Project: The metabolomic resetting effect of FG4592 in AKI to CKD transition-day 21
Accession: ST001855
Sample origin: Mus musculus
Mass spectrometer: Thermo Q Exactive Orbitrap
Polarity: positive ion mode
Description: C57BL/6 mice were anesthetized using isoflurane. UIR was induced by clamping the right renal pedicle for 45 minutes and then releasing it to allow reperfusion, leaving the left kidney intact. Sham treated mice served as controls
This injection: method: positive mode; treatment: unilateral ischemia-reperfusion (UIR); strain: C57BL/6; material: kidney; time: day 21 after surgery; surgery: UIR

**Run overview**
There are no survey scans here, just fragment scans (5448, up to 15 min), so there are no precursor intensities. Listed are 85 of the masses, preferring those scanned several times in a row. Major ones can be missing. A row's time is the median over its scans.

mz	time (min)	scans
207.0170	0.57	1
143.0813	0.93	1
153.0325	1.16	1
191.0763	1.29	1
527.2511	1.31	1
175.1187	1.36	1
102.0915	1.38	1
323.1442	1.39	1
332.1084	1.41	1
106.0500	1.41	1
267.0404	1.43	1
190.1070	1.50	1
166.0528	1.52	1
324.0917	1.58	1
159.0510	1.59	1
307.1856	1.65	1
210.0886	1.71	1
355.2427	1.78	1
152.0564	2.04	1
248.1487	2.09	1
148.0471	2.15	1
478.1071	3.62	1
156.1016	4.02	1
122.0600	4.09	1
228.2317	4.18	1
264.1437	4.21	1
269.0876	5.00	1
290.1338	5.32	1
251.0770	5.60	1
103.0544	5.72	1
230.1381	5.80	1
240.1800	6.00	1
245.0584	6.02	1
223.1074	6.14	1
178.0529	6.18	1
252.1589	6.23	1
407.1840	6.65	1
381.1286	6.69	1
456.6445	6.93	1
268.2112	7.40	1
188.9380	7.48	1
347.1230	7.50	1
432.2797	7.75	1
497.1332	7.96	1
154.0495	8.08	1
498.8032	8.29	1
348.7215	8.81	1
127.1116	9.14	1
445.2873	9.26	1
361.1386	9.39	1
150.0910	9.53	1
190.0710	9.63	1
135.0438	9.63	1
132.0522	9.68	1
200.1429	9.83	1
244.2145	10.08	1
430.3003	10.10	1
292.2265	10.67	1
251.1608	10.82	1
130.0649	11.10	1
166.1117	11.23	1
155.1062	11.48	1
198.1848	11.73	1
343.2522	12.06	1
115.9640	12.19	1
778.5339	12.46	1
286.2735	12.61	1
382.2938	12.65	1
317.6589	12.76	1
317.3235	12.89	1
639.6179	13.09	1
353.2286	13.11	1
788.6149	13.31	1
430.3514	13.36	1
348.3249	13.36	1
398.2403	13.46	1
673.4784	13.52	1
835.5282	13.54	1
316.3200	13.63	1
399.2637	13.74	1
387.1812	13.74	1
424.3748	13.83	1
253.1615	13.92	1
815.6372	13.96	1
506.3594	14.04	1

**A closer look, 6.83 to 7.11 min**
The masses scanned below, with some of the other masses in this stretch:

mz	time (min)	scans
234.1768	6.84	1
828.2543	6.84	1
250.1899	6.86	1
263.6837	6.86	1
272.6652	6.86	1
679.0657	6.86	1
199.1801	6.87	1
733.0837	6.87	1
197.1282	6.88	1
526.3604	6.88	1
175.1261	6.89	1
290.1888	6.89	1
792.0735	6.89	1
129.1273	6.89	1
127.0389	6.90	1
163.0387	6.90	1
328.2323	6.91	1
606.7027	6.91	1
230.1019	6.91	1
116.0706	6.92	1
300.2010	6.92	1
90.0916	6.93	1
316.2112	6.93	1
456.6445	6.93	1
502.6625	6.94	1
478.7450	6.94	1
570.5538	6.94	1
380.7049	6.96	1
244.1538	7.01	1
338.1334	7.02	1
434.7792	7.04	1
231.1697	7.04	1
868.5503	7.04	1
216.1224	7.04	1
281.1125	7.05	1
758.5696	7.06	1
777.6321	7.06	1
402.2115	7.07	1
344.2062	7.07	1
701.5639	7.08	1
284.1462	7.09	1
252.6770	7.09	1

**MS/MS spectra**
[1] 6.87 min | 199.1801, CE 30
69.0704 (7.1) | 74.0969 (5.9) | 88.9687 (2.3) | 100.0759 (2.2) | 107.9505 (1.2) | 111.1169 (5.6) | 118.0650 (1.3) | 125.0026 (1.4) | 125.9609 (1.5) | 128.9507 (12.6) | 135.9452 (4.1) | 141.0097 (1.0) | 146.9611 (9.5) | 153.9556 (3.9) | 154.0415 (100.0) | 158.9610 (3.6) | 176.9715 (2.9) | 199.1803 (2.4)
Best ion formula, uncertain: C11H23N2O+. The call may need more than this one scan. Much of the strong signal is not assigned to this ion. The spectrum may be mixed.

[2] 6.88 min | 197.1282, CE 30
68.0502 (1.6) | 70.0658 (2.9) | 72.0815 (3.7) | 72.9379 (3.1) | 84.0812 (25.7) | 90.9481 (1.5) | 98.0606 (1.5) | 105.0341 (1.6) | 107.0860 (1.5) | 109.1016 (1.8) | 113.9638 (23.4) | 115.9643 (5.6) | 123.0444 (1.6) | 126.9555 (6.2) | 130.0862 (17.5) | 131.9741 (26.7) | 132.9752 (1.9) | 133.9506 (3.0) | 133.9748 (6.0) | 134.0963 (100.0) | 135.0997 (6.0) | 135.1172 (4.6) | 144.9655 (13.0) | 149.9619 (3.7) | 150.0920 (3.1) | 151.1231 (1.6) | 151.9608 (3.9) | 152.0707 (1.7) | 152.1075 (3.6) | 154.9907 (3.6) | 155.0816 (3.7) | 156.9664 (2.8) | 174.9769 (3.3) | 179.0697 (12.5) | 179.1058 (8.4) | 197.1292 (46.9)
Ion C10H17N2O2+, likely [M+NH4]+ of C10H13NO2; structure open. Confidence 0.85.
Annotated peaks:
- 84.0812 C5H10N+
- 130.0862 C6H12NO2+ (C4H5N lost)
- 134.0963 C9H12N+ (CH5NO2 lost)
- 197.1292 C10H17N2O2+ precursor

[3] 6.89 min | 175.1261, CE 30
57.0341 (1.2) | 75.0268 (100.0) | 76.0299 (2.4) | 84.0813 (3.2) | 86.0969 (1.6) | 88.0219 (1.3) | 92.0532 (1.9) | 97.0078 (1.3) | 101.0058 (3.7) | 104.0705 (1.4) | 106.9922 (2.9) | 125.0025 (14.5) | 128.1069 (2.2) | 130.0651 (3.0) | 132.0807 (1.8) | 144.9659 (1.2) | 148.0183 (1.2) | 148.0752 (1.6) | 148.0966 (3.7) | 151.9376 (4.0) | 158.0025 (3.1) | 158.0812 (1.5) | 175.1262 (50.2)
Ion C8H19N2S+, likely [M+H]+ of C8H18N2S; structure open. Confidence 0.71.
Annotated peaks:
- 75.0268 C3H7S+
- 175.1262 C8H19N2S+ precursor
Candidates for C8H18N2S [M+H]+, with the chance of each:
- N-(2-methylsulfanylethyl)piperidin-4-amine, CSCCNC1CCNCC1, p=0.39
- other, p=0.61

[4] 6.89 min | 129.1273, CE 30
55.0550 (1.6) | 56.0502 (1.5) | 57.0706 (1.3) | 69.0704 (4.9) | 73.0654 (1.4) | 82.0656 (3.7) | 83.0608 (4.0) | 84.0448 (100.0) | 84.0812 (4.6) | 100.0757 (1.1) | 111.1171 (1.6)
Best ion formula, uncertain: C8H17O+. This ion alone may not settle the call. Much of the strong signal is not assigned to this ion. The spectrum may be mixed.

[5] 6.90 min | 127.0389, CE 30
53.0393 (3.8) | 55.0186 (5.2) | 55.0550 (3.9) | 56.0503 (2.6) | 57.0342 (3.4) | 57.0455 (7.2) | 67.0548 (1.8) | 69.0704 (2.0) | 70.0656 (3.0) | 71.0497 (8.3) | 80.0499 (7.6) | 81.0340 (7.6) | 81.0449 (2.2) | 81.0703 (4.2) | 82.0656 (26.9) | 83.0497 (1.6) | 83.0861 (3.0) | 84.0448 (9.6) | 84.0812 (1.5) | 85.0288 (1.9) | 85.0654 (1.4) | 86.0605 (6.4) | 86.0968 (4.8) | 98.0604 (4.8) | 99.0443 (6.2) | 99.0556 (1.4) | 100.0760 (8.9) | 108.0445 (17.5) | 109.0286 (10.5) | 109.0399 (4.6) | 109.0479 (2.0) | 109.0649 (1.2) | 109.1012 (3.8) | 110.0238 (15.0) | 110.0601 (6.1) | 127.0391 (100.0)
Precursor loses H2O to 109.0286, CO to 99.0443, CH2O2 to 81.0340, C2H2O3 to 53.0393. By mass alone: 109.0286 C6H5O2+, 99.0443 C5H7O2+, 85.0288 C4H5O2+, 83.0497 C5H7O+, 81.0449 C4H5N2+, 81.0340 C5H5O+, 71.0497 C4H7O+, 67.0548 C5H7+. Formula: undetermined. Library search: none.

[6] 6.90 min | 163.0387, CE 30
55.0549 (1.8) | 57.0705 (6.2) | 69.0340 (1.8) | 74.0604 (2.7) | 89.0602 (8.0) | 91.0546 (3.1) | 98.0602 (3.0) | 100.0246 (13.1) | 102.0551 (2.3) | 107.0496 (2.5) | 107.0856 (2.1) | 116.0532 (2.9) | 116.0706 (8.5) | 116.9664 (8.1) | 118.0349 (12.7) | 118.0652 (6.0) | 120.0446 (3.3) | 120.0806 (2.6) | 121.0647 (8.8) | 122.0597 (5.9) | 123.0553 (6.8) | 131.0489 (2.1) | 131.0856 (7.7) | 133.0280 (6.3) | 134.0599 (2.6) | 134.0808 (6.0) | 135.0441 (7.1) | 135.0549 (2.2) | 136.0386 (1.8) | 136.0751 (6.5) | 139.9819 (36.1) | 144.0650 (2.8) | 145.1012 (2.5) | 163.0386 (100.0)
Best ion formula, uncertain: C9H7O3+. This ion alone may not settle the call. The spectrum may be mixed.

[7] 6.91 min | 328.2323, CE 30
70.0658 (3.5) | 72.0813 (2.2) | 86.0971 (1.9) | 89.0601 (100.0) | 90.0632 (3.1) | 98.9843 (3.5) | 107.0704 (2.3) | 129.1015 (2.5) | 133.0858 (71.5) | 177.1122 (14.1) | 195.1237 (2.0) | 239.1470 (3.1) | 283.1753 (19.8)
Best ion formula, uncertain: C14H34NO7+. Confidence 0.67.
Annotated peaks:
- 89.0601 C4H9O2+
- 133.0858 C6H13O3+
- 177.1122 C8H17O4+
- 283.1753 C12H27O7+ (C2H7N lost)
Candidates for C14H30O7 [M+NH4]+, with the chance of each:
- CCOCCOCCOCCOCCOCCOCCO, p=0.51
- other, p=0.49

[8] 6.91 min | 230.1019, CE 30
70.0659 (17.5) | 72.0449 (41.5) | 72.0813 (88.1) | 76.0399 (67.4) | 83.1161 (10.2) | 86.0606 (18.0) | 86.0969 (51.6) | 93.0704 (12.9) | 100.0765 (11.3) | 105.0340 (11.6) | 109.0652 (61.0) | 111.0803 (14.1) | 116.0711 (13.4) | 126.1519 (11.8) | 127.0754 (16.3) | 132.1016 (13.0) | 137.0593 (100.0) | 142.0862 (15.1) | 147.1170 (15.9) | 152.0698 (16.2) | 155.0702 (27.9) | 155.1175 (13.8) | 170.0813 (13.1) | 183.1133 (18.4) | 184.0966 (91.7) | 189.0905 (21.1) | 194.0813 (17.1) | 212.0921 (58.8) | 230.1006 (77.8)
Precursor loses H2O to 212.0921, 2 H2O to 194.0813, CH2O2 to 184.0966, C2H5NO2 to 155.0702. By mass alone: 170.0813 C8H12NO3+, 155.0702 C8H11O3+, 142.0862 C7H12NO2+, 132.1016 C6H14NO2+, 127.0754 C7H11O2+, 116.0711 C5H10NO2+, 111.0803 C7H11O+, 109.0652 C7H9O+, 93.0704 C7H9+, 86.0969 C5H12N+, 86.0606 C4H8NO+, 76.0399 C2H6NO2+, 72.0813 C4H10N+, 72.0449 C3H6NO+. Often a marker: 86.0969 (leucine or isoleucine immonium); isomers are possible. Formula: undetermined. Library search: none.

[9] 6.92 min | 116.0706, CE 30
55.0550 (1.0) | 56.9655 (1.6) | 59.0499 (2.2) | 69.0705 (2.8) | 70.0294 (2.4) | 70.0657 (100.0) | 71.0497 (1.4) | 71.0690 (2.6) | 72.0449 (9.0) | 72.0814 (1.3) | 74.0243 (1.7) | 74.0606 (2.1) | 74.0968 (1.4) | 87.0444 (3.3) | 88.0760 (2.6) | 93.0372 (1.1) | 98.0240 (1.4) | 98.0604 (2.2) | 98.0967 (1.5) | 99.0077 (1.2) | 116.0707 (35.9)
Likely Proline, O=C(O)C1CCCN1 (C5H9NO2, [M+H]+). Confidence 0.81.
Annotated peaks:
- 70.0657 C4H8N+ pyrrolinium (proline/pyrrolidine immonium)
- 72.0449 C3H6NO+ (C2H4O lost)
- 116.0707 C5H10NO2+ precursor
Candidates for C5H9NO2 [M+H]+, with the chance of each:
- Proline, O=C(O)C1CCCN1, p=0.81
- other, p=0.19

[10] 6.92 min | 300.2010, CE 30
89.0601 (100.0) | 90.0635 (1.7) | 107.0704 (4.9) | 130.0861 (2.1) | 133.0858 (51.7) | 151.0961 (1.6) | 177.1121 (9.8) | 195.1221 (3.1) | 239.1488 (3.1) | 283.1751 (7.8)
[M+NH4]+ of C12H26O7: Hexaethylene glycol, OCCOCCOCCOCCOCCOCCO. Confidence 0.94.
Annotated peaks:
- 89.0601 C4H9O2+ (piece *CCOCCO)
- 107.0704 C4H11O3+ (piece *OCCOCCO)
- 133.0858 C6H13O3+ (piece *CCOCCOCCO)
- 283.1751 C12H27O7+ (NH3 lost)
Candidates for C12H26O7 [M+NH4]+, with the chance of each:
- Hexaethylene glycol, OCCOCCOCCOCCOCCOCCO, p=0.94
- other, p=0.06

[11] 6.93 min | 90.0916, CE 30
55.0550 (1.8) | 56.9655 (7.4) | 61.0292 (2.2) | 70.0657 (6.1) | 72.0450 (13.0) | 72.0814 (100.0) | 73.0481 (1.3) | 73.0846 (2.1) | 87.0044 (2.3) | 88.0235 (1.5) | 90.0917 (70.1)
Precursor loses H2O to 72.0814. By mass alone: 72.0814 C4H10N+. Formula: undetermined. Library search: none. The spectrum may be mixed.

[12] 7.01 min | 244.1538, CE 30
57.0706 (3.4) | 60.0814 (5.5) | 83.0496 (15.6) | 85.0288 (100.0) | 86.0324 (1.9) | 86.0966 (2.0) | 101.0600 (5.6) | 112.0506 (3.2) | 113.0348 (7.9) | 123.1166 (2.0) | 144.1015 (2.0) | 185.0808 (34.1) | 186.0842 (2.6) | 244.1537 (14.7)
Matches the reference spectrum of CAR 5:1: C12H22NO4, ion [M]+.
Annotated peaks:
- 60.0814 C3H10N+
- 83.0496 C5H7O+
- 85.0288 C4H5O2+
- 101.0600 C5H9O2+
- 144.1015 C7H14NO2+
- 185.0808 C9H13O4+ (C3H9N lost)
- 244.1537 C12H22NO4+ precursor

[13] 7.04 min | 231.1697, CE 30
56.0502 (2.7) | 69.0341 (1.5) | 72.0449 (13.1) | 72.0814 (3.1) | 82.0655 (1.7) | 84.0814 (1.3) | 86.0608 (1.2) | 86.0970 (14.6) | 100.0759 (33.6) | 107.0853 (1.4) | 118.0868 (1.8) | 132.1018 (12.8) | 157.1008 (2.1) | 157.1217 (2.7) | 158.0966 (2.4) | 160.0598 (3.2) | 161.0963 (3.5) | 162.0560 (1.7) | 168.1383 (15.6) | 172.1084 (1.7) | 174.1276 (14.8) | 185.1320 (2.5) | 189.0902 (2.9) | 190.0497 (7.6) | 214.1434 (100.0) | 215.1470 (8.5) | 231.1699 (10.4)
Ion C11H23N2O3+, likely [M+H]+ of C11H22N2O3; structure open. Confidence 1.00.
Annotated peaks:
- 72.0449 C3H6NO+
- 86.0970 C5H12N+
- 100.0759 C5H10NO+
- 132.1018 C6H14NO2+ (C5H9NO lost)
- 168.1383 C10H18NO+ (CH5NO2 lost)
- 214.1434 C11H20NO3+ (NH3 lost)
- 231.1699 C11H23N2O3+ precursor

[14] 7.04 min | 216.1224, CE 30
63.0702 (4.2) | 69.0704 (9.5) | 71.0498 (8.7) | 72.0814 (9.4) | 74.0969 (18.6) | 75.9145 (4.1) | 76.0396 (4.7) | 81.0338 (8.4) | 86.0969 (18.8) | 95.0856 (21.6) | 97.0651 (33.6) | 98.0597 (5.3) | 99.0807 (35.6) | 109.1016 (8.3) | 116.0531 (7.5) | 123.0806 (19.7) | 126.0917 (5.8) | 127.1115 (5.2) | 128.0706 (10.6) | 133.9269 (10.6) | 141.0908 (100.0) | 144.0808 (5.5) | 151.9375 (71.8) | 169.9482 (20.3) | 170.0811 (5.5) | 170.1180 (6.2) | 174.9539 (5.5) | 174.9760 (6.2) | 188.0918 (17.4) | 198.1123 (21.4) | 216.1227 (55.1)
Ion C10H18NO4+, likely [M+H]+ of C10H17NO4; structure open. Confidence 0.94.
Annotated peaks:
- 69.0704 C5H9+
- 71.0498 C4H7O+
- 72.0814 C4H10N+
- 74.0969 C4H12N+
- 76.0396 C2H6NO2+
- 81.0338 C5H5O+
- 86.0969 C5H12N+
- 95.0856 C7H11+
- 97.0651 C6H9O+
- 98.0597 C5H8NO+
- 99.0807 C6H11O+
- 109.1016 C8H13+
- 123.0806 C8H11O+ (C2H7NO3 lost)
- 126.0917 C7H12NO+ (C3H6O3 lost)
- 127.1115 C8H15O+ (C2H3NO3 lost)
- 128.0706 C6H10NO2+ (C4H8O2 lost)
- 141.0908 C8H13O2+ (C2H5NO2 lost)
- 144.0808 C10H10N+
- 170.0811 C8H12NO3+ (C2H6O lost)
- 170.1180 C9H16NO2+ (CH2O2 lost)
- 188.0918 C8H14NO4+ (C2H4 lost)
- 198.1123 C10H16NO3+ (H2O lost)
- 216.1227 C10H18NO4+ precursor

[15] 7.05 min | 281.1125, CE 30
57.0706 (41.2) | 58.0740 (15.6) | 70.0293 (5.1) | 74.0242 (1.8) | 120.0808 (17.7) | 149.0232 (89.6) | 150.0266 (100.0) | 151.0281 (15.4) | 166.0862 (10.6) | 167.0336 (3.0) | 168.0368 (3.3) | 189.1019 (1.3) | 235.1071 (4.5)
Ion C13H17N2O5+, likely [M+H]+ of C13H16N2O5; structure open. This scan alone may not settle the call. Confidence 0.92.
Annotated peaks:
- 57.0706 C4H9+
- 70.0293 C3H4NO+
- 120.0808 C8H10N+
- 149.0232 C8H5O3+
- 166.0862 C9H12NO2+
- 235.1071 C12H15N2O3+ (CH2O2 lost)
Candidates for C13H16N2O5 [M+H]+, with the chance of each:
- beta-aspartyl-phenylalanine, NC(CC(=O)NC(Cc1ccccc1)C(=O)O)C(=O)O, p=0.23
- Asp-Phe, NC(CC(=O)O)C(=O)NC(Cc1ccccc1)C(=O)O, p=0.14
- other, p=0.63

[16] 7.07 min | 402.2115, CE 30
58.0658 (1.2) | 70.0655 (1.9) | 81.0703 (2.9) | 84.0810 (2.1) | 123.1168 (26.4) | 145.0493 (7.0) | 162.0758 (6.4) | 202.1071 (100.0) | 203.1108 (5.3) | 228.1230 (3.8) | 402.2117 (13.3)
The ion is C19H32NO8+. Confidence 0.98. Likely class: Carboxylic acids and derivatives.
Annotated peaks:
- 123.1168 C9H15+
- 145.0493 C6H9O4+
- 162.0758 C6H12NO4+
- 202.1071 C9H16NO4+
- 402.2117 C19H32NO8+ precursor

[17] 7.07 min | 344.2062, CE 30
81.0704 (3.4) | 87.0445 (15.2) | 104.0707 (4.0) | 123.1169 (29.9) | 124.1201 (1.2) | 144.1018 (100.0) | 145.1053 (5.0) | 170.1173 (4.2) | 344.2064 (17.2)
Best ion formula, uncertain: C17H30NO6+. Confidence 0.50.
Annotated peaks:
- 87.0445 C4H7O2+
- 104.0707 C4H10NO2+
- 123.1169 C9H15+
- 144.1018 C7H14NO2+
- 170.1173 C9H16NO2+
- 344.2064 C17H30NO6+ precursor

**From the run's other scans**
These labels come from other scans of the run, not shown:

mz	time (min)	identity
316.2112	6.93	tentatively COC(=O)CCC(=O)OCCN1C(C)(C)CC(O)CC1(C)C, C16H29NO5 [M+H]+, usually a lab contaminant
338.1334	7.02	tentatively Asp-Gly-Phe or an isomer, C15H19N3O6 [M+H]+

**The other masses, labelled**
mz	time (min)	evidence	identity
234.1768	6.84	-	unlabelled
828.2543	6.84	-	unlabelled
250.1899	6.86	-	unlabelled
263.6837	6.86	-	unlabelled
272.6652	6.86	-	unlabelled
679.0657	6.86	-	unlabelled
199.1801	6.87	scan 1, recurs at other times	tentatively C11H23N2O+ (the spectrum may be mixed) (perhaps background, or a peak's tail)
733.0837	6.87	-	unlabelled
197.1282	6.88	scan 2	probably C10H13NO2 [M+NH4]+
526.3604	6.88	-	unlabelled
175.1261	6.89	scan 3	probably C8H18N2S [M+H]+
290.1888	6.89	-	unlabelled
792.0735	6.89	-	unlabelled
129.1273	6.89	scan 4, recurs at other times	tentatively C8H17O+ (the spectrum may be mixed) (perhaps background, or a peak's tail)
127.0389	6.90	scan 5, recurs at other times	unlabelled (perhaps background, or a peak's tail)
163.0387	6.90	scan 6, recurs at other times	tentatively C9H7O3+ (the spectrum may be mixed) (perhaps background, or a peak's tail)
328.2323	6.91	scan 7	tentatively C14H34NO7+, in a PEG-type series, so probably a contaminant
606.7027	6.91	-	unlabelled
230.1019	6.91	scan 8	unlabelled
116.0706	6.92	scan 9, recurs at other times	likely Proline, C5H9NO2 [M+H]+ (perhaps background, or a peak's tail)
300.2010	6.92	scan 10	Hexaethylene glycol, C12H26O7 [M+NH4]+, usually a lab contaminant
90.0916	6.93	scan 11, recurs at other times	unlabelled (perhaps background, or a peak's tail)
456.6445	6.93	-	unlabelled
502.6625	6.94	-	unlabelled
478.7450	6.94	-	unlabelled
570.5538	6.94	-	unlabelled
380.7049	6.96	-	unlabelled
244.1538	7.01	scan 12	putatively CAR 5:1, C12H22NO4 [M]+
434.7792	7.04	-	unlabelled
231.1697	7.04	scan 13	probably C11H22N2O3 [M+H]+
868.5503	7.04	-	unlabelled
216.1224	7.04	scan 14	probably C10H17NO4 [M+H]+
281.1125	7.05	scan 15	probably C13H16N2O5 [M+H]+
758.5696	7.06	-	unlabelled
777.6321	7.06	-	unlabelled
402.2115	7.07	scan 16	C19H32NO8+
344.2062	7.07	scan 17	tentatively C17H30NO6+
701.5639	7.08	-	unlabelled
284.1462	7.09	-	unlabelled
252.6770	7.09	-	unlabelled